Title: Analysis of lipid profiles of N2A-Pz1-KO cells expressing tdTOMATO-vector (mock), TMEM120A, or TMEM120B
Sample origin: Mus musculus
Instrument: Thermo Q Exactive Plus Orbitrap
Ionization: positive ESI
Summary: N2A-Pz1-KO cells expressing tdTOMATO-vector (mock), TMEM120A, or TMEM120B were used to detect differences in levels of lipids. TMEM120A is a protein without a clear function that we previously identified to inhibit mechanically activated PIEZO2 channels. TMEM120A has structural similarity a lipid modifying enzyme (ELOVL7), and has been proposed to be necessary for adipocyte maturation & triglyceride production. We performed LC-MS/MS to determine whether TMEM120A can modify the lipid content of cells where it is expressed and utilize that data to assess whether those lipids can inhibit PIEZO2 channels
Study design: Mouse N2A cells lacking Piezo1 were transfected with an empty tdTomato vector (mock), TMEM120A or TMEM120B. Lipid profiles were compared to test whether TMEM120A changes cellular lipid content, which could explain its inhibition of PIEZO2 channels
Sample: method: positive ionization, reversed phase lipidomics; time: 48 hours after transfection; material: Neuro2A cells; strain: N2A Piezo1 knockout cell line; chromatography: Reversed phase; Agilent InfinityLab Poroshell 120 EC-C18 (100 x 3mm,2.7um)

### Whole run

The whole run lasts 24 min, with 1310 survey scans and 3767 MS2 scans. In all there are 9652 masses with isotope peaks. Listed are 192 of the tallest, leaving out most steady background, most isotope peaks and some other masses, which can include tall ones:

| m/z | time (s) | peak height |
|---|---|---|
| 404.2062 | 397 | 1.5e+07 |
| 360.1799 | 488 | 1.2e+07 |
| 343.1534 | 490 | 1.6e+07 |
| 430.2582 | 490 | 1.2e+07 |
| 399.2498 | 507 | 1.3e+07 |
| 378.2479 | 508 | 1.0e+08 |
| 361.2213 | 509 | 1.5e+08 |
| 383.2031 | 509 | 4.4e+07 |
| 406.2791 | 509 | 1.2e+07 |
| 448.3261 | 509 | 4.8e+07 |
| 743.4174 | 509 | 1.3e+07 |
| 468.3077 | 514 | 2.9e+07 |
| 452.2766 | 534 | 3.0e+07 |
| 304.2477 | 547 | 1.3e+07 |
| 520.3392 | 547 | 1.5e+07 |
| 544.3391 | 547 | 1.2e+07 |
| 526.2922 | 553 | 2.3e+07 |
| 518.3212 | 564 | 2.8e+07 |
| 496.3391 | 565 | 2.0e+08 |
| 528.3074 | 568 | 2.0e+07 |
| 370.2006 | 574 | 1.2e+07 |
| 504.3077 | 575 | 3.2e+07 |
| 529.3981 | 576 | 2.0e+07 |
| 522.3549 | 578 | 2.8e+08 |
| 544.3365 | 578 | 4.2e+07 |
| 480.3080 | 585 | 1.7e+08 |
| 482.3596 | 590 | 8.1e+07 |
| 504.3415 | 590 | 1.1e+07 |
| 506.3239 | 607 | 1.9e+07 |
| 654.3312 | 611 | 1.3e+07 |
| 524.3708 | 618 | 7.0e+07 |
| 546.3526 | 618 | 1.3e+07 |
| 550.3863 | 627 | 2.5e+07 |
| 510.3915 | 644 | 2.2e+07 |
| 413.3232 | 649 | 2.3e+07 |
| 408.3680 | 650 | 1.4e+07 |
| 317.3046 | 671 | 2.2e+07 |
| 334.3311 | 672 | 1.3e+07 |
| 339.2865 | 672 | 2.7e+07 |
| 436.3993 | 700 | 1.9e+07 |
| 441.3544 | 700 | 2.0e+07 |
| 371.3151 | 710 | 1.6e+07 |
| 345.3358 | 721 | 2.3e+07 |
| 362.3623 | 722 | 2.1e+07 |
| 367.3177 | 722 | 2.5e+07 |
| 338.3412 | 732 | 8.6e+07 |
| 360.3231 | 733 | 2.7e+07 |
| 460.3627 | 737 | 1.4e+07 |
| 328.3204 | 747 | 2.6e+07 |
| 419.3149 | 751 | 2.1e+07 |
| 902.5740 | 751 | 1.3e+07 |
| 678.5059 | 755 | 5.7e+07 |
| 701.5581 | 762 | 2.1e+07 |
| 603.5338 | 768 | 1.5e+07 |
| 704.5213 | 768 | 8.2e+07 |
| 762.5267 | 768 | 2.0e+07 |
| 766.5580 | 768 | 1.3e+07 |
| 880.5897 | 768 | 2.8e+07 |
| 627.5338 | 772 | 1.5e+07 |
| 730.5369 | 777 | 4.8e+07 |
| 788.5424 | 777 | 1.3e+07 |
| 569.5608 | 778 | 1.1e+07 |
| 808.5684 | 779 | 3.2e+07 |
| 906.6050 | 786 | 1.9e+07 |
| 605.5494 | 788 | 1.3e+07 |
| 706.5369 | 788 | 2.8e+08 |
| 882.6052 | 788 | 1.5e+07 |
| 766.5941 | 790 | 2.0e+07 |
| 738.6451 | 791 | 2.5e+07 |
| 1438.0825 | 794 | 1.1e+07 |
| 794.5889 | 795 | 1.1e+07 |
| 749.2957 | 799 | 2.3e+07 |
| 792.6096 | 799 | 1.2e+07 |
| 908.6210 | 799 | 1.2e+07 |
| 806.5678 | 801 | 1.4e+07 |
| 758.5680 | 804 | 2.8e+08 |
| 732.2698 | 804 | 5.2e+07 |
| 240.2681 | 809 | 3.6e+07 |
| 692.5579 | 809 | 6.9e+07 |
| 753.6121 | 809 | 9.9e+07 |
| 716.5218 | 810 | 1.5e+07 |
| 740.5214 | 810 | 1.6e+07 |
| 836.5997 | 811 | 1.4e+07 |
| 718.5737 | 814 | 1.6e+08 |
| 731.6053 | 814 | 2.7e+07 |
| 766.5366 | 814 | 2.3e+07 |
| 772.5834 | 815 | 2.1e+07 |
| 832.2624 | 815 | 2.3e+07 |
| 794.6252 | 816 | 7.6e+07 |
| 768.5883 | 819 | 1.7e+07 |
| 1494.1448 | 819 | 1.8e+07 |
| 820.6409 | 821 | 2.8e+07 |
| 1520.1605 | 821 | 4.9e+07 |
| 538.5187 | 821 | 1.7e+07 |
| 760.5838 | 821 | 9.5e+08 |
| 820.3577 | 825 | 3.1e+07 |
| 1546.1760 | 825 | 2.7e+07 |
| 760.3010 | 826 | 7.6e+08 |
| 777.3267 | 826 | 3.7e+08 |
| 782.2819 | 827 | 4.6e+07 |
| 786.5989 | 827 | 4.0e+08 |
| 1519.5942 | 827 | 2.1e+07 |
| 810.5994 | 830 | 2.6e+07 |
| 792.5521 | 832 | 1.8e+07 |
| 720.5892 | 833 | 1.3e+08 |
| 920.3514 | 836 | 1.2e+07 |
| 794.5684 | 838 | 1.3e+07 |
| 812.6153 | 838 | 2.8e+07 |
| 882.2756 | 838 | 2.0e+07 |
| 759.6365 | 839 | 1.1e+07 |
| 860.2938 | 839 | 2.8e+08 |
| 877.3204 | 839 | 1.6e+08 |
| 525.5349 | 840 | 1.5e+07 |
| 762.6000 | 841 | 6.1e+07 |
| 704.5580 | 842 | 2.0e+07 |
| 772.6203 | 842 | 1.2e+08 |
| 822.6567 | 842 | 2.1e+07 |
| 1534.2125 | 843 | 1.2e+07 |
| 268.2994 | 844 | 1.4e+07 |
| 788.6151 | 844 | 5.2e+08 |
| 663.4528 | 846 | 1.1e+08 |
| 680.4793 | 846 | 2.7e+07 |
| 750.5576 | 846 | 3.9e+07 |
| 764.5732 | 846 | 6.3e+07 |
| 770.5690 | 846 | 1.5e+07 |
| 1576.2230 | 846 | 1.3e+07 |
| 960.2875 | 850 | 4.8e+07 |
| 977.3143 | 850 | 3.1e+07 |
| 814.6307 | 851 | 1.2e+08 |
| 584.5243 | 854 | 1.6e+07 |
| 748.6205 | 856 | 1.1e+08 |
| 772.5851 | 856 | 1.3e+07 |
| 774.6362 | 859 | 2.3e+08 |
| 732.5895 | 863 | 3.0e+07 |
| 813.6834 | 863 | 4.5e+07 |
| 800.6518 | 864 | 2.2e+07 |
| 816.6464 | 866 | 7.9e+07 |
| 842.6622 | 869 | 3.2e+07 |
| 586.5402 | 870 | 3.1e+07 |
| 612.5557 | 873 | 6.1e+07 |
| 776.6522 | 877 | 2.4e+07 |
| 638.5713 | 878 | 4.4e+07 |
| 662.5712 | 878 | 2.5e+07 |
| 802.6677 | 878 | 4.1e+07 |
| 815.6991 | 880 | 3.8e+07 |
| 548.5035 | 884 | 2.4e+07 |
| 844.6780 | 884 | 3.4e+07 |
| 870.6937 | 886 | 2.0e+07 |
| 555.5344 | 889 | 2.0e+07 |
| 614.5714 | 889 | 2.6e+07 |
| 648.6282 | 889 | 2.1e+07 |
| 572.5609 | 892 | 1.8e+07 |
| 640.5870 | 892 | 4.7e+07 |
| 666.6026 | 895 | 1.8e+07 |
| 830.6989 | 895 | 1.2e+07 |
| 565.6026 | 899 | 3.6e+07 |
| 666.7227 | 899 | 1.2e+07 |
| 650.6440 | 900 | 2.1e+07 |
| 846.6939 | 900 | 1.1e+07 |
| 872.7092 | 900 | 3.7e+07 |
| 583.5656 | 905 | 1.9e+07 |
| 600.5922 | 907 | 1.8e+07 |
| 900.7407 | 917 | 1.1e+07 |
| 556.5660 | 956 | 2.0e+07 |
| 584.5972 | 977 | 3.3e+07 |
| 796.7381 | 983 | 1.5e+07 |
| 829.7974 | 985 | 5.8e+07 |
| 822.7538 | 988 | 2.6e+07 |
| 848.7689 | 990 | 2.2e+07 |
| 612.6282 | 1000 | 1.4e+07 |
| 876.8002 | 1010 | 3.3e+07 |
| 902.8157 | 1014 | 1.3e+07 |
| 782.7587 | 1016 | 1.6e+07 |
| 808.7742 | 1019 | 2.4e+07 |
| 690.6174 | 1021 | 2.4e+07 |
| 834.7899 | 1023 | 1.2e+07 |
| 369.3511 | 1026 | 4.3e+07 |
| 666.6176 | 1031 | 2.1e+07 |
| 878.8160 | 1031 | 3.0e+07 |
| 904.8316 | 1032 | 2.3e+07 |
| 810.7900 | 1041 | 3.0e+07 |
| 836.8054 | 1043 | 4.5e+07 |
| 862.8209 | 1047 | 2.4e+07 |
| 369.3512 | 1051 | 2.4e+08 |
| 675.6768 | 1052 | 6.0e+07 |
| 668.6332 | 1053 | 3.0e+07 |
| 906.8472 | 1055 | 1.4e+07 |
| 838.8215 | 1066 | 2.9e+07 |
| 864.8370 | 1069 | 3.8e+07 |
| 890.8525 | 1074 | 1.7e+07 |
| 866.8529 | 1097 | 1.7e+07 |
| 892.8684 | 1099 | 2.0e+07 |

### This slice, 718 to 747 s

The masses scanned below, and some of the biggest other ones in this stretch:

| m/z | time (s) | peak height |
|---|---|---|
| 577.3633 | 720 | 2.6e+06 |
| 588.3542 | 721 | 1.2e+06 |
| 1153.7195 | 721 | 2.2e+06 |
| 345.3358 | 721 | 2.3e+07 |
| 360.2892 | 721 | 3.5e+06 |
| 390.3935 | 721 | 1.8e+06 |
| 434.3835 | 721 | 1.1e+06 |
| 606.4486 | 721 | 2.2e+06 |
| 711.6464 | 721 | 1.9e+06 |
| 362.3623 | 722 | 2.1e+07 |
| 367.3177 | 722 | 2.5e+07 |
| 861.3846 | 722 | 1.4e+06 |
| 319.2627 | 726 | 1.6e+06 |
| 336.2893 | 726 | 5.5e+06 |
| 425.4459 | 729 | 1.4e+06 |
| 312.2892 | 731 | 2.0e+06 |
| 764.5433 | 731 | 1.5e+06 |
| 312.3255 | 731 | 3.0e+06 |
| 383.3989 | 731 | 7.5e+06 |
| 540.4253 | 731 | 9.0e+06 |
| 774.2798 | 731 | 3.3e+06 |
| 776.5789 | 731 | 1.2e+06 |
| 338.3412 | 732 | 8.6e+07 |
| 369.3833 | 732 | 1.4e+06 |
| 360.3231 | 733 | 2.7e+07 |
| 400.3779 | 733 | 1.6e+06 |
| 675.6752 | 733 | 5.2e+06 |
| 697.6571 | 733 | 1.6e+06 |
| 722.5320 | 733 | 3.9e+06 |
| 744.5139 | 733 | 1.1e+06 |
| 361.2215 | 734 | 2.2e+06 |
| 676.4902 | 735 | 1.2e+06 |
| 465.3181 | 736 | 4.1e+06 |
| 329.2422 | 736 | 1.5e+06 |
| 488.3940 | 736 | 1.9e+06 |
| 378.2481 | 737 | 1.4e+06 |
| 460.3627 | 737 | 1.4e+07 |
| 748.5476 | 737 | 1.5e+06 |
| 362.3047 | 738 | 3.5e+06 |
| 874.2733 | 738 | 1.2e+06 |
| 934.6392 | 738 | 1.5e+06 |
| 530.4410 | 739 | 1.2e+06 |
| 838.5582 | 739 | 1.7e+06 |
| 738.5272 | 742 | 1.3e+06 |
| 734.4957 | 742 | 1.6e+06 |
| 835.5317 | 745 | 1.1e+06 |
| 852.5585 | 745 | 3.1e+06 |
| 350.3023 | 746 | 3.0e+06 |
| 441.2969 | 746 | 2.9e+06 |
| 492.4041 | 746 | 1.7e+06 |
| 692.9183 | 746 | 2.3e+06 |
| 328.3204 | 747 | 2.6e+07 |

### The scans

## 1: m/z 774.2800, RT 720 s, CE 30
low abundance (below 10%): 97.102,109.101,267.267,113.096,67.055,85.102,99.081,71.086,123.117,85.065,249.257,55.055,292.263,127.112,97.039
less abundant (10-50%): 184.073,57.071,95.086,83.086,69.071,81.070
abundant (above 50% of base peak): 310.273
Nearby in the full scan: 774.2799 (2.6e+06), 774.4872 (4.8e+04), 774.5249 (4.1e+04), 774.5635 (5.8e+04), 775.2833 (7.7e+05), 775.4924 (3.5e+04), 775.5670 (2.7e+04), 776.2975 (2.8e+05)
Low-mass fragments fit 113.096 C7H13O+, 109.101 C8H13+, 99.081 C6H11O+, 97.102 C7H13+, 95.086 C7H11+, 85.102 C6H13+, 83.086 C6H11+, 81.070 C6H9+, 69.071 C5H9+. No formula scored well. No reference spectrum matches.

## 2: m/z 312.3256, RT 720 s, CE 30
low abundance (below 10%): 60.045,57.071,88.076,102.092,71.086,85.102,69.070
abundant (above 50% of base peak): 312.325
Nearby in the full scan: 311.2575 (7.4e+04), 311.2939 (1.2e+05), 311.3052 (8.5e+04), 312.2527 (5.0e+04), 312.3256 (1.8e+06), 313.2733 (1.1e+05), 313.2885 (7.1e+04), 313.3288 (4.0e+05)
Likely formula C20H41NO ([M+H]+, ion C20H42NO+).
Peak assignments:
  57.071 C4H9+
  60.045 C2H6NO+
  69.070 C5H9+
  71.086 C5H11+
  85.102 C6H13+
  88.076 C4H10NO+
  102.092 C5H12NO+
  312.325 precursor
Possible structures for C20H41NO [M+H]+ (probability):
  3,7,11,15-tetramethylhexadecanamide, CC(C)CCCC(C)CCCC(C)CCCC(C)CC(N)=O (18%)
  none of these (82%)

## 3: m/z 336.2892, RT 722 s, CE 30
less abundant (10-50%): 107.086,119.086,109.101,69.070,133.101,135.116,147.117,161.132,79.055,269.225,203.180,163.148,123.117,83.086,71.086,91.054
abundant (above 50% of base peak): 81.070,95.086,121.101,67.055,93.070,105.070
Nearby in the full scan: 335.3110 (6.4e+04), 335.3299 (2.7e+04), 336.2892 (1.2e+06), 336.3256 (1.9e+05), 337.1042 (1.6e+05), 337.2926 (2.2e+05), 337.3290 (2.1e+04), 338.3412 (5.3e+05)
A weak lead: FA 20:4 methyl ester, C21H34O2, [M+NH4]+.
Peak assignments:
  67.055 C5H7+
  69.070 C5H9+
  71.086 C5H11+
  79.055 C6H7+
  81.070 C6H9+
  83.086 C6H11+
  91.054 C7H7+
  93.070 C7H9+
  95.086 C7H11+
  105.070 C8H9+
  107.086 C8H11+
  109.101 C8H13+
  119.086 C9H11+
  121.101 C9H13+
  123.117 C9H15+
  133.101 C10H13+
  135.116 C10H15+
  147.117 C11H15+ (loss of C10H23NO2)
  161.132 C12H17+ (loss of C9H21NO2)
  163.148 C12H19+ (loss of C9H19NO2)
  203.180 C15H23+ (loss of C6H15NO2)

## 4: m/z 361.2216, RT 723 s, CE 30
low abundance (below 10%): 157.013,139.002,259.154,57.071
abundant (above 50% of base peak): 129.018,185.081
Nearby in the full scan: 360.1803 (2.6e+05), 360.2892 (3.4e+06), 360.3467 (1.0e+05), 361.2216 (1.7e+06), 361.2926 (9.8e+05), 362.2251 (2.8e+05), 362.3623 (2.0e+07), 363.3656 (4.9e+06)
C18H32O7, seen as [M+H]+. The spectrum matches Tributyl citrate, CCCCOC(=O)CC(O)(CC(=O)OCCCC)C(=O)OCCCC (MSI level 2).
Peak assignments:
  57.071 C4H9+ from *CCCC
  129.018 C5H5O4+
  157.013 C6H5O5+
  185.081 C9H13O4+ (loss of C9H20O3)

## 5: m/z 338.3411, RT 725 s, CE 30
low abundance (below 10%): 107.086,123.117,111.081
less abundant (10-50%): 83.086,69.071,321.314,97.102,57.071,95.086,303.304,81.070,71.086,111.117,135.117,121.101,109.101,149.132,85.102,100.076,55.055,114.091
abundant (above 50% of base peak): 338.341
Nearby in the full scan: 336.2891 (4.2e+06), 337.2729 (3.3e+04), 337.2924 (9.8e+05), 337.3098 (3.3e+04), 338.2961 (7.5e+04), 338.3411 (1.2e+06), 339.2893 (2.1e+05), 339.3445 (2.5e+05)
Likely formula C22H43NO ([M+H]+, ion C22H44NO+). Class: Fatty Acyls.
Peak assignments:
  55.055 C4H7+
  57.071 C4H9+
  69.071 C5H9+
  71.086 C5H11+
  81.070 C6H9+
  83.086 C6H11+
  85.102 C6H13+
  95.086 C7H11+
  97.102 C7H13+
  100.076 C5H10NO+
  107.086 C8H11+
  109.101 C8H13+
  111.081 C7H11O+
  111.117 C8H15+
  114.091 C6H12NO+
  121.101 C9H13+
  123.117 C9H15+
  135.117 C10H15+
  149.132 C11H17+
  338.341 precursor

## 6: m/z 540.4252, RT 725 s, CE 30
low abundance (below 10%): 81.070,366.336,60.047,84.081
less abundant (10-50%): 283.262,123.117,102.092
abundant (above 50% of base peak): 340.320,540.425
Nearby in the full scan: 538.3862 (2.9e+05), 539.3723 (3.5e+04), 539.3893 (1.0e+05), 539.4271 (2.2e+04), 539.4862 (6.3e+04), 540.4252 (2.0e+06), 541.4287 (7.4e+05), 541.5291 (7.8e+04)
Likely formula C31H57NO6 ([M+H]+, ion C31H58NO6+).

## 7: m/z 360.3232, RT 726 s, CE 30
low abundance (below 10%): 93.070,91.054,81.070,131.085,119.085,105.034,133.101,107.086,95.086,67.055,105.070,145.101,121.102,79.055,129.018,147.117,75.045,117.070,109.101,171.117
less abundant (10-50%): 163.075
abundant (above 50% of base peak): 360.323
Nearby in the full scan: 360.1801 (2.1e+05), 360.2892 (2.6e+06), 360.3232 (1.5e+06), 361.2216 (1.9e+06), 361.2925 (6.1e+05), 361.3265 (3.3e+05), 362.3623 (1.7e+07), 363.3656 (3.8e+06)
Comes out with scan 5, and together they fit one molecule, C22H43NO, as [M+H]+ there and [M+Na]+ here. That would make the ion C22H43NNaO+.
Peak assignments:
  67.055 C5H7+
  79.055 C6H7+
  81.070 C6H9+
  91.054 C7H7+
  93.070 C7H9+
  95.086 C7H11+
  105.070 C8H9+
  107.086 C8H11+
  109.101 C8H13+
  119.085 C9H11+
  121.102 C9H13+
  133.101 C10H13+
  147.117 C11H15+
  360.323 precursor

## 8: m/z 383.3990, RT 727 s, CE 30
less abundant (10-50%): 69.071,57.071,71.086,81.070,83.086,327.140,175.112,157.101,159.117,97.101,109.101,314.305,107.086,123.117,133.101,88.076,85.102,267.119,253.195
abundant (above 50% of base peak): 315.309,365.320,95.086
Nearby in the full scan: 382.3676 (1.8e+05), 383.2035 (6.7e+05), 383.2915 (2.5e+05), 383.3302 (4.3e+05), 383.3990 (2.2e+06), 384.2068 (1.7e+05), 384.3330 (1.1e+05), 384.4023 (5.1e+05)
Low-mass fragments fit 159.117 C12H15+, 157.101 C12H13+, 133.101 C10H13+, 123.117 C9H15+, 109.101 C8H13+, 107.086 C8H11+, 97.101 C7H13+, 95.086 C7H11+, 88.076 C4H10NO+, 85.102 C6H13+, 83.086 C6H11+, 81.070 C6H9+, 71.086 C5H11+, 69.071 C5H9+. No formula scored well. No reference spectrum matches.

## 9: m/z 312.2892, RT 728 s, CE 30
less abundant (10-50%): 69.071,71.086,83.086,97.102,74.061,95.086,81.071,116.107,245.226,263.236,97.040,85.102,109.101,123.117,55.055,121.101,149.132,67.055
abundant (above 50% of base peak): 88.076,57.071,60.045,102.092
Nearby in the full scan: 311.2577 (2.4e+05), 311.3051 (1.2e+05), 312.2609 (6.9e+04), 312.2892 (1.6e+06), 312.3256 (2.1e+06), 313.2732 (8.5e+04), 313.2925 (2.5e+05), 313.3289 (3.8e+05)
The ion is C19H38NO2+.
Peak assignments:
  55.055 C4H7+
  57.071 C4H9+
  67.055 C5H7+
  69.071 C5H9+
  71.086 C5H11+
  81.071 C6H9+
  83.086 C6H11+
  85.102 C6H13+
  95.086 C7H11+
  97.102 C7H13+
  109.101 C8H13+
  121.101 C9H13+
  123.117 C9H15+ (loss of C10H23NO2)
  149.132 C11H17+

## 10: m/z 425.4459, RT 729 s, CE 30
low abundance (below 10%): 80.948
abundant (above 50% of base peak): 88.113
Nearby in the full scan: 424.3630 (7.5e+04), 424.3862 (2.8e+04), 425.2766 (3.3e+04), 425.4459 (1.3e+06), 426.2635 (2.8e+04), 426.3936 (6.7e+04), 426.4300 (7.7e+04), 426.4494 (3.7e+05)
Tentative composition C27H57N2O+. A better scan would help confirm this.
Peak assignments:
  88.113 C5H14N+

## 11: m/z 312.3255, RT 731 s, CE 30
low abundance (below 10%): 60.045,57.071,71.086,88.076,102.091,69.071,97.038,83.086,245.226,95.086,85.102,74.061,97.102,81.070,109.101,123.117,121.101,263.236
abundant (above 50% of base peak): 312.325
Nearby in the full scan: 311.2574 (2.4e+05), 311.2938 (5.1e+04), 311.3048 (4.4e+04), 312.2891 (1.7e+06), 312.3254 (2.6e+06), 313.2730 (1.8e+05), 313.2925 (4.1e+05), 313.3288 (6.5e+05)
Likely formula C20H41NO ([M+H]+, ion C20H42NO+).
Peak assignments:
  57.071 C4H9+
  60.045 C2H6NO+
  69.071 C5H9+
  71.086 C5H11+
  74.061 C3H8NO+
  81.070 C6H9+
  83.086 C6H11+
  85.102 C6H13+
  88.076 C4H10NO+
  95.086 C7H11+
  97.102 C7H13+
  102.091 C5H12NO+
  109.101 C8H13+
  121.101 C9H13+
  123.117 C9H15+
  312.325 precursor
Possible structures for C20H41NO [M+H]+ (probability):
  3,7,11,15-tetramethylhexadecanamide, CC(C)CCCC(C)CCCC(C)CCCC(C)CC(N)=O (18%)
  none of these (82%)

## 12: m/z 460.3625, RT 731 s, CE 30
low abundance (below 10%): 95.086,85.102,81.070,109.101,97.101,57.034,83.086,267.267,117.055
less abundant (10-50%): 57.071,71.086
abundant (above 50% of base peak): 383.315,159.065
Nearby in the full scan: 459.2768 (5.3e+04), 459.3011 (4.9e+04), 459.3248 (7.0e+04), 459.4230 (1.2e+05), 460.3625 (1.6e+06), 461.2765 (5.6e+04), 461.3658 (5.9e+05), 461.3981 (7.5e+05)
The ion is C25H50NO6+.
Peak assignments:
  57.034 C3H5O+
  57.071 C4H9+
  71.086 C5H11+
  81.070 C6H9+
  83.086 C6H11+
  85.102 C6H13+
  95.086 C7H11+
  97.101 C7H13+
  109.101 C8H13+
  159.065 C7H11O4+

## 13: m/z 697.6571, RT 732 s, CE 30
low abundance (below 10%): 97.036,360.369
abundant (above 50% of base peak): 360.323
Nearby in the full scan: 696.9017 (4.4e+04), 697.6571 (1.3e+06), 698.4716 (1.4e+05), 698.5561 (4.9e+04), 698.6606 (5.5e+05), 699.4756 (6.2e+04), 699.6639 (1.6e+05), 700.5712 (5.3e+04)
Comes out with scan 5, and together they fit one molecule, C22H43NO, as [M+H]+ there and [2M+Na]+ here. So this ion is probably C44H86N2NaO2+.

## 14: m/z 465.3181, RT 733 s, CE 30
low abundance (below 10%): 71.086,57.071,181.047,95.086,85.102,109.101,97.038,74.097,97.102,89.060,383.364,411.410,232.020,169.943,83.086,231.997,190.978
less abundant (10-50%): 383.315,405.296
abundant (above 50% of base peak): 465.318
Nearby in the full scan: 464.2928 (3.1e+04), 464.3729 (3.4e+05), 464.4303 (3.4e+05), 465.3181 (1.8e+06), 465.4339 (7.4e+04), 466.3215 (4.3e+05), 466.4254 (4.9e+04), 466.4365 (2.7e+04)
Tentative composition C25H46NaO6+.
Peak assignments:
  57.071 C4H9+
  71.086 C5H11+
  83.086 C6H11+
  85.102 C6H13+
  95.086 C7H11+
  97.102 C7H13+
  109.101 C8H13+
  181.047 C7H10NaO4+
  383.315 C21H44NaO4+ (loss of C4H2O2)
  465.318 precursor

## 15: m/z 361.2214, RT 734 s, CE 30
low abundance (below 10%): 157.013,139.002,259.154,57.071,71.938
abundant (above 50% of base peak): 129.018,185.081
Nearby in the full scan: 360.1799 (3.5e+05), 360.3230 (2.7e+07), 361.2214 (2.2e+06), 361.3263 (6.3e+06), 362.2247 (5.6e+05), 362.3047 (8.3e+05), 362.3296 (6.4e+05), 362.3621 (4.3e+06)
Neutral formula C18H32O7 ([M+H]+); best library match Tributyl citrate, SMILES CCCCOC(=O)CC(O)(CC(=O)OCCCC)C(=O)OCCCC.
Peak assignments:
  57.071 C4H9+ from *CCCC
  129.018 C5H5O4+
  157.013 C6H5O5+
  185.081 C9H13O4+ (loss of C9H20O3)

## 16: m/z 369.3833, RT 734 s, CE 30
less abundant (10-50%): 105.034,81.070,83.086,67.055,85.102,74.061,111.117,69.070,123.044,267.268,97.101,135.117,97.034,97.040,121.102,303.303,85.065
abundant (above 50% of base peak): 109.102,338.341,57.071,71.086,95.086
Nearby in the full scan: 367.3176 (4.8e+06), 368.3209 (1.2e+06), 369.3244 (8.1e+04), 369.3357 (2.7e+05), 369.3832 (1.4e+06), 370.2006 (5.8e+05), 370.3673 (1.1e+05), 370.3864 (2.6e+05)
Tentative composition C23H49N2O+. The call may need more than this one scan.
Peak assignments:
  57.071 C4H9+
  67.055 C5H7+
  69.070 C5H9+
  71.086 C5H11+
  74.061 C3H8NO+
  81.070 C6H9+
  83.086 C6H11+
  85.065 C5H9O+
  85.102 C6H13+
  95.086 C7H11+
  97.101 C7H13+
  109.102 C8H13+
  111.117 C8H15+
  121.102 C9H13+
  135.117 C10H15+
Possible structures for C23H48N2O [M+H]+ (probability):
  1-decyl-3-dodecylurea, CCCCCCCCCCCCNC(=O)NCCCCCCCCCC (14%)
  1-octyl-3-tetradecylurea, CCCCCCCCCCCCCCNC(=O)NCCCCCCCC (5%)
  none of these (81%)

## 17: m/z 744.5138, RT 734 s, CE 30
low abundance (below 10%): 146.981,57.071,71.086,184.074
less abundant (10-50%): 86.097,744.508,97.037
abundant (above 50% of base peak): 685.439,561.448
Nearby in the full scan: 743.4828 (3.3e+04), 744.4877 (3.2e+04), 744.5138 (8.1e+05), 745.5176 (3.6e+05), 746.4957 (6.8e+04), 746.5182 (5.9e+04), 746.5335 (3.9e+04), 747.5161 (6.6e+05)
The ion is C38H76NNaO9P+. Another ion of the same compound would help confirm this.

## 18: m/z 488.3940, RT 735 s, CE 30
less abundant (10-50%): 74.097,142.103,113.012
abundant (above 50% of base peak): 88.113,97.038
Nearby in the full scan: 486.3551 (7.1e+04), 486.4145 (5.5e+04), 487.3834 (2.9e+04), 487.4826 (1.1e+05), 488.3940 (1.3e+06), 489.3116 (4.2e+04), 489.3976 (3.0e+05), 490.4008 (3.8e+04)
Tentative composition C27H54NO6+.
Peak assignments:
  74.097 C4H12N+
  88.113 C5H14N+

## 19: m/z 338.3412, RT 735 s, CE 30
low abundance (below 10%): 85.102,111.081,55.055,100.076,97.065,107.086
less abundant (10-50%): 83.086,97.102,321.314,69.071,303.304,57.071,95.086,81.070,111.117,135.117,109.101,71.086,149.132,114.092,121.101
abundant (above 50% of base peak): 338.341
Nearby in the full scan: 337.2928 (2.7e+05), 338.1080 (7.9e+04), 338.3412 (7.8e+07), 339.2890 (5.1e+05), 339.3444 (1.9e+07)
Likely formula C22H43NO ([M+H]+, ion C22H44NO+).
Peak assignments:
  55.055 C4H7+
  57.071 C4H9+
  69.071 C5H9+
  71.086 C5H11+
  81.070 C6H9+
  83.086 C6H11+
  85.102 C6H13+
  95.086 C7H11+
  97.065 C6H9O+
  97.102 C7H13+
  100.076 C5H10NO+
  107.086 C8H11+
  109.101 C8H13+
  111.081 C7H11O+
  111.117 C8H15+
  114.092 C6H12NO+
  121.101 C9H13+
  135.117 C10H15+
  149.132 C11H17+
  338.341 precursor

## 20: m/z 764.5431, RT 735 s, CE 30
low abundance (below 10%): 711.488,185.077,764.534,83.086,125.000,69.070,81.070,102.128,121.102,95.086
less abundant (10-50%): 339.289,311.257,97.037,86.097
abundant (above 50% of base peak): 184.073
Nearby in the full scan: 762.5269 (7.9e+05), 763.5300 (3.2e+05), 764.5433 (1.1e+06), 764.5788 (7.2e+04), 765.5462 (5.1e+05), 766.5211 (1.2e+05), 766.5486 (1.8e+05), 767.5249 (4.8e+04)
Lipid PS 34:0 (C40H78NO10P, [M+H]+); chains and positions are not fixed.
Peak assignments:
  83.086 C6H11+
  86.097 C5H12N+
  184.073 C5H15NO4P+

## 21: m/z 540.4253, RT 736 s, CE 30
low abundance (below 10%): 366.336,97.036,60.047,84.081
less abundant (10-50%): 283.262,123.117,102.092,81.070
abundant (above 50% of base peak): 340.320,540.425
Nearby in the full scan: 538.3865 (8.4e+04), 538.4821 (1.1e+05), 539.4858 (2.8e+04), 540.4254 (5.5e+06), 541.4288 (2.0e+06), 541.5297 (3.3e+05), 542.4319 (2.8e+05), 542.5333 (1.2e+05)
Likely formula C31H57NO6 ([M+H]+, ion C31H58NO6+).

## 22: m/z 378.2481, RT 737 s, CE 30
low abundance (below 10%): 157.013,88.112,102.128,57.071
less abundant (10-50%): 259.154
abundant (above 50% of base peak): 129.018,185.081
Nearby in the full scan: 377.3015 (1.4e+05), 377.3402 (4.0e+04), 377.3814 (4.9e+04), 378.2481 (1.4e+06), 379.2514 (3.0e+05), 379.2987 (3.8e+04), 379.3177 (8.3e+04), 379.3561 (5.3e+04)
[M+NH4]+ of Tributyl citrate (C18H32O7); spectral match. CCCCOC(=O)CC(O)(CC(=O)OCCCC)C(=O)OCCCC.
Peak assignments:
  57.071 C4H9+ from *CCCC
  129.018 C5H5O4+
  157.013 C6H5O5+
  185.081 C9H13O4+
  259.154 C13H23O5+ (loss of C5H13NO2)

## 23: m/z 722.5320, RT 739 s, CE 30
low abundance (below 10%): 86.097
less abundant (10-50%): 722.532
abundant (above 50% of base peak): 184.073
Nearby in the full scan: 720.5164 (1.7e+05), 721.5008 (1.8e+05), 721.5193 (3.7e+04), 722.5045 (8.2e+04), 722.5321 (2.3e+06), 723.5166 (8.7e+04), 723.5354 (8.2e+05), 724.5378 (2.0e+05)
A weak lead: PC 30:0;O, C38H76NO9P, [M+H]+.
Peak assignments:
  86.097 C5H12N+
  184.073 C5H15NO4P+
  722.532 precursor

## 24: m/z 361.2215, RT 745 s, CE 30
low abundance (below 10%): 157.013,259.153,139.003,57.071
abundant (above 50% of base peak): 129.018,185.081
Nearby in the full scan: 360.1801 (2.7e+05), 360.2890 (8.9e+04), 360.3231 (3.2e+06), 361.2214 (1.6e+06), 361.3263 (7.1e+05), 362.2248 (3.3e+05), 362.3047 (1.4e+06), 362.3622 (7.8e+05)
C18H32O7, seen as [M+H]+. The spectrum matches Tributyl citrate, CCCCOC(=O)CC(O)(CC(=O)OCCCC)C(=O)OCCCC (MSI level 2).
Peak assignments:
  57.071 C4H9+ from *CCCC
  129.018 C5H5O4+
  157.013 C6H5O5+
  185.081 C9H13O4+ (loss of C9H20O3)

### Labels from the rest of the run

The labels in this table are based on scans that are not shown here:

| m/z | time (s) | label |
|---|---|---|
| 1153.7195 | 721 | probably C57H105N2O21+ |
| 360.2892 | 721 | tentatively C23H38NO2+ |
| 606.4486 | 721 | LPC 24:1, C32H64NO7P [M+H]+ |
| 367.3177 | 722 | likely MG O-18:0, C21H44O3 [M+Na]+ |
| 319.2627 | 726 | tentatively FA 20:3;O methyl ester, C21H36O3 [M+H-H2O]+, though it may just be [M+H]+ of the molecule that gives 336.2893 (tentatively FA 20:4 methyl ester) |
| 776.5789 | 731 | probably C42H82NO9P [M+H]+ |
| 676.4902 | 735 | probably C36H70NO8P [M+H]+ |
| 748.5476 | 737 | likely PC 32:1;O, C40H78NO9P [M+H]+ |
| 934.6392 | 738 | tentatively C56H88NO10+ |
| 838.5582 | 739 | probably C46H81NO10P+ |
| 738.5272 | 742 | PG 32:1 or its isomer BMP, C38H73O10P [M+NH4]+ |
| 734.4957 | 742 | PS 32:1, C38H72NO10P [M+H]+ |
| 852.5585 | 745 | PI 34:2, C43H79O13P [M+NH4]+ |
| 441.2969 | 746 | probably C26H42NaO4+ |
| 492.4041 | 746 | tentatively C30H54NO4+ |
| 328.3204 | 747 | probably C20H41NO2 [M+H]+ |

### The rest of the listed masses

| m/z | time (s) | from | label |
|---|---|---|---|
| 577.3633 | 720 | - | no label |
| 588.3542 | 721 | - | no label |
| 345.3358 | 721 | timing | probably [M+H]+ of the molecule that gives 367.3177 (likely MG O-18:0) |
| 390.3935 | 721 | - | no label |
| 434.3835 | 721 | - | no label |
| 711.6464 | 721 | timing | probably [2M+Na]+ of the molecule that gives 367.3177 (likely MG O-18:0) |
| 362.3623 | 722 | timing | probably [M+NH4]+ of the molecule that gives 367.3177 (likely MG O-18:0) |
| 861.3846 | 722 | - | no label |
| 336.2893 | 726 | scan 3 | tentatively FA 20:4 methyl ester, C21H34O2 [M+NH4]+ |
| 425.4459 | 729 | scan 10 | tentatively C27H57N2O+ |
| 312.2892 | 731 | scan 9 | C19H38NO2+ |
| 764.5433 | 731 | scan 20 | PS 34:0, C40H78NO10P [M+H]+ |
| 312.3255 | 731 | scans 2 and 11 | probably C20H41NO [M+H]+ |
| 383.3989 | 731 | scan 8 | no label |
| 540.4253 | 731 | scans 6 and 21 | probably C31H57NO6 [M+H]+ |
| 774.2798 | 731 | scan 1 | no label |
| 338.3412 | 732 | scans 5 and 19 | probably C22H43NO [M+H]+ |
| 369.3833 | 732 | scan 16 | tentatively C23H49N2O+ |
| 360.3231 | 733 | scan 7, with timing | probably [M+Na]+ of the molecule that gives 338.3412 (C22H43NO) |
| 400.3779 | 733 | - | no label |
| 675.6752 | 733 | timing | probably [2M+H]+ of the molecule that gives 338.3412 (C22H43NO) |
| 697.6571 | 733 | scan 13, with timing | probably [2M+Na]+ of the molecule that gives 338.3412 (C22H43NO) |
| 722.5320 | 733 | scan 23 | tentatively PC 30:0;O, C38H76NO9P [M+H]+ |
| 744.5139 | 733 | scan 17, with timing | probably [M+Na]+ of the molecule that gives 722.5320 (tentatively PC 30:0;O) |
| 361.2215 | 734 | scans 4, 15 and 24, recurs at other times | putatively Tributyl citrate, C18H32O7 [M+H]+, usually a lab contaminant (perhaps background, or a peak's tail) |
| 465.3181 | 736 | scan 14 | tentatively C25H46NaO6+ |
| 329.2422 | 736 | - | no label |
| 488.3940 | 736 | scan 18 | tentatively C27H54NO6+ |
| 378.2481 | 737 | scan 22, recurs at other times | putatively Tributyl citrate, C18H32O7 [M+NH4]+, usually a lab contaminant (perhaps background, or a peak's tail) |
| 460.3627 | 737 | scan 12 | C25H50NO6+ |
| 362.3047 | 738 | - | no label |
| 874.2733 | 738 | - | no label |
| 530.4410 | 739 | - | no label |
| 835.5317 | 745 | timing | probably [M+H]+ of the molecule that gives 852.5585 (PI 34:2) |
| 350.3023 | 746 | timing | probably [M+Na]+ of the molecule that gives 328.3204 (C20H41NO2) |
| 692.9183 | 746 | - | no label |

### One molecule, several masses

- At 722 s, 4 masses probably come from one molecule, likely MG O-18:0 (C21H44O3): 367.3177 [M+Na]+, 345.3358 [M+H]+, 362.3623 [M+NH4]+ and 711.6464 [2M+Na]+.
- At 732 s, 4 masses probably come from one molecule, C22H43NO: 338.3412 [M+H]+, 360.3231 [M+Na]+, 675.6752 [2M+H]+ and 697.6571 [2M+Na]+.
- At 733 s, 2 masses probably come from one molecule, tentatively PC 30:0;O (C38H76NO9P): 722.5320 [M+H]+ and 744.5139 [M+Na]+.
- At 745 s, 2 masses probably come from one molecule, PI 34:2 (C43H79O13P): 852.5585 [M+NH4]+ and 835.5317 [M+H]+.
- At 747 s, 2 masses probably come from one molecule, C20H41NO2: 328.3204 [M+H]+ and 350.3023 [M+Na]+.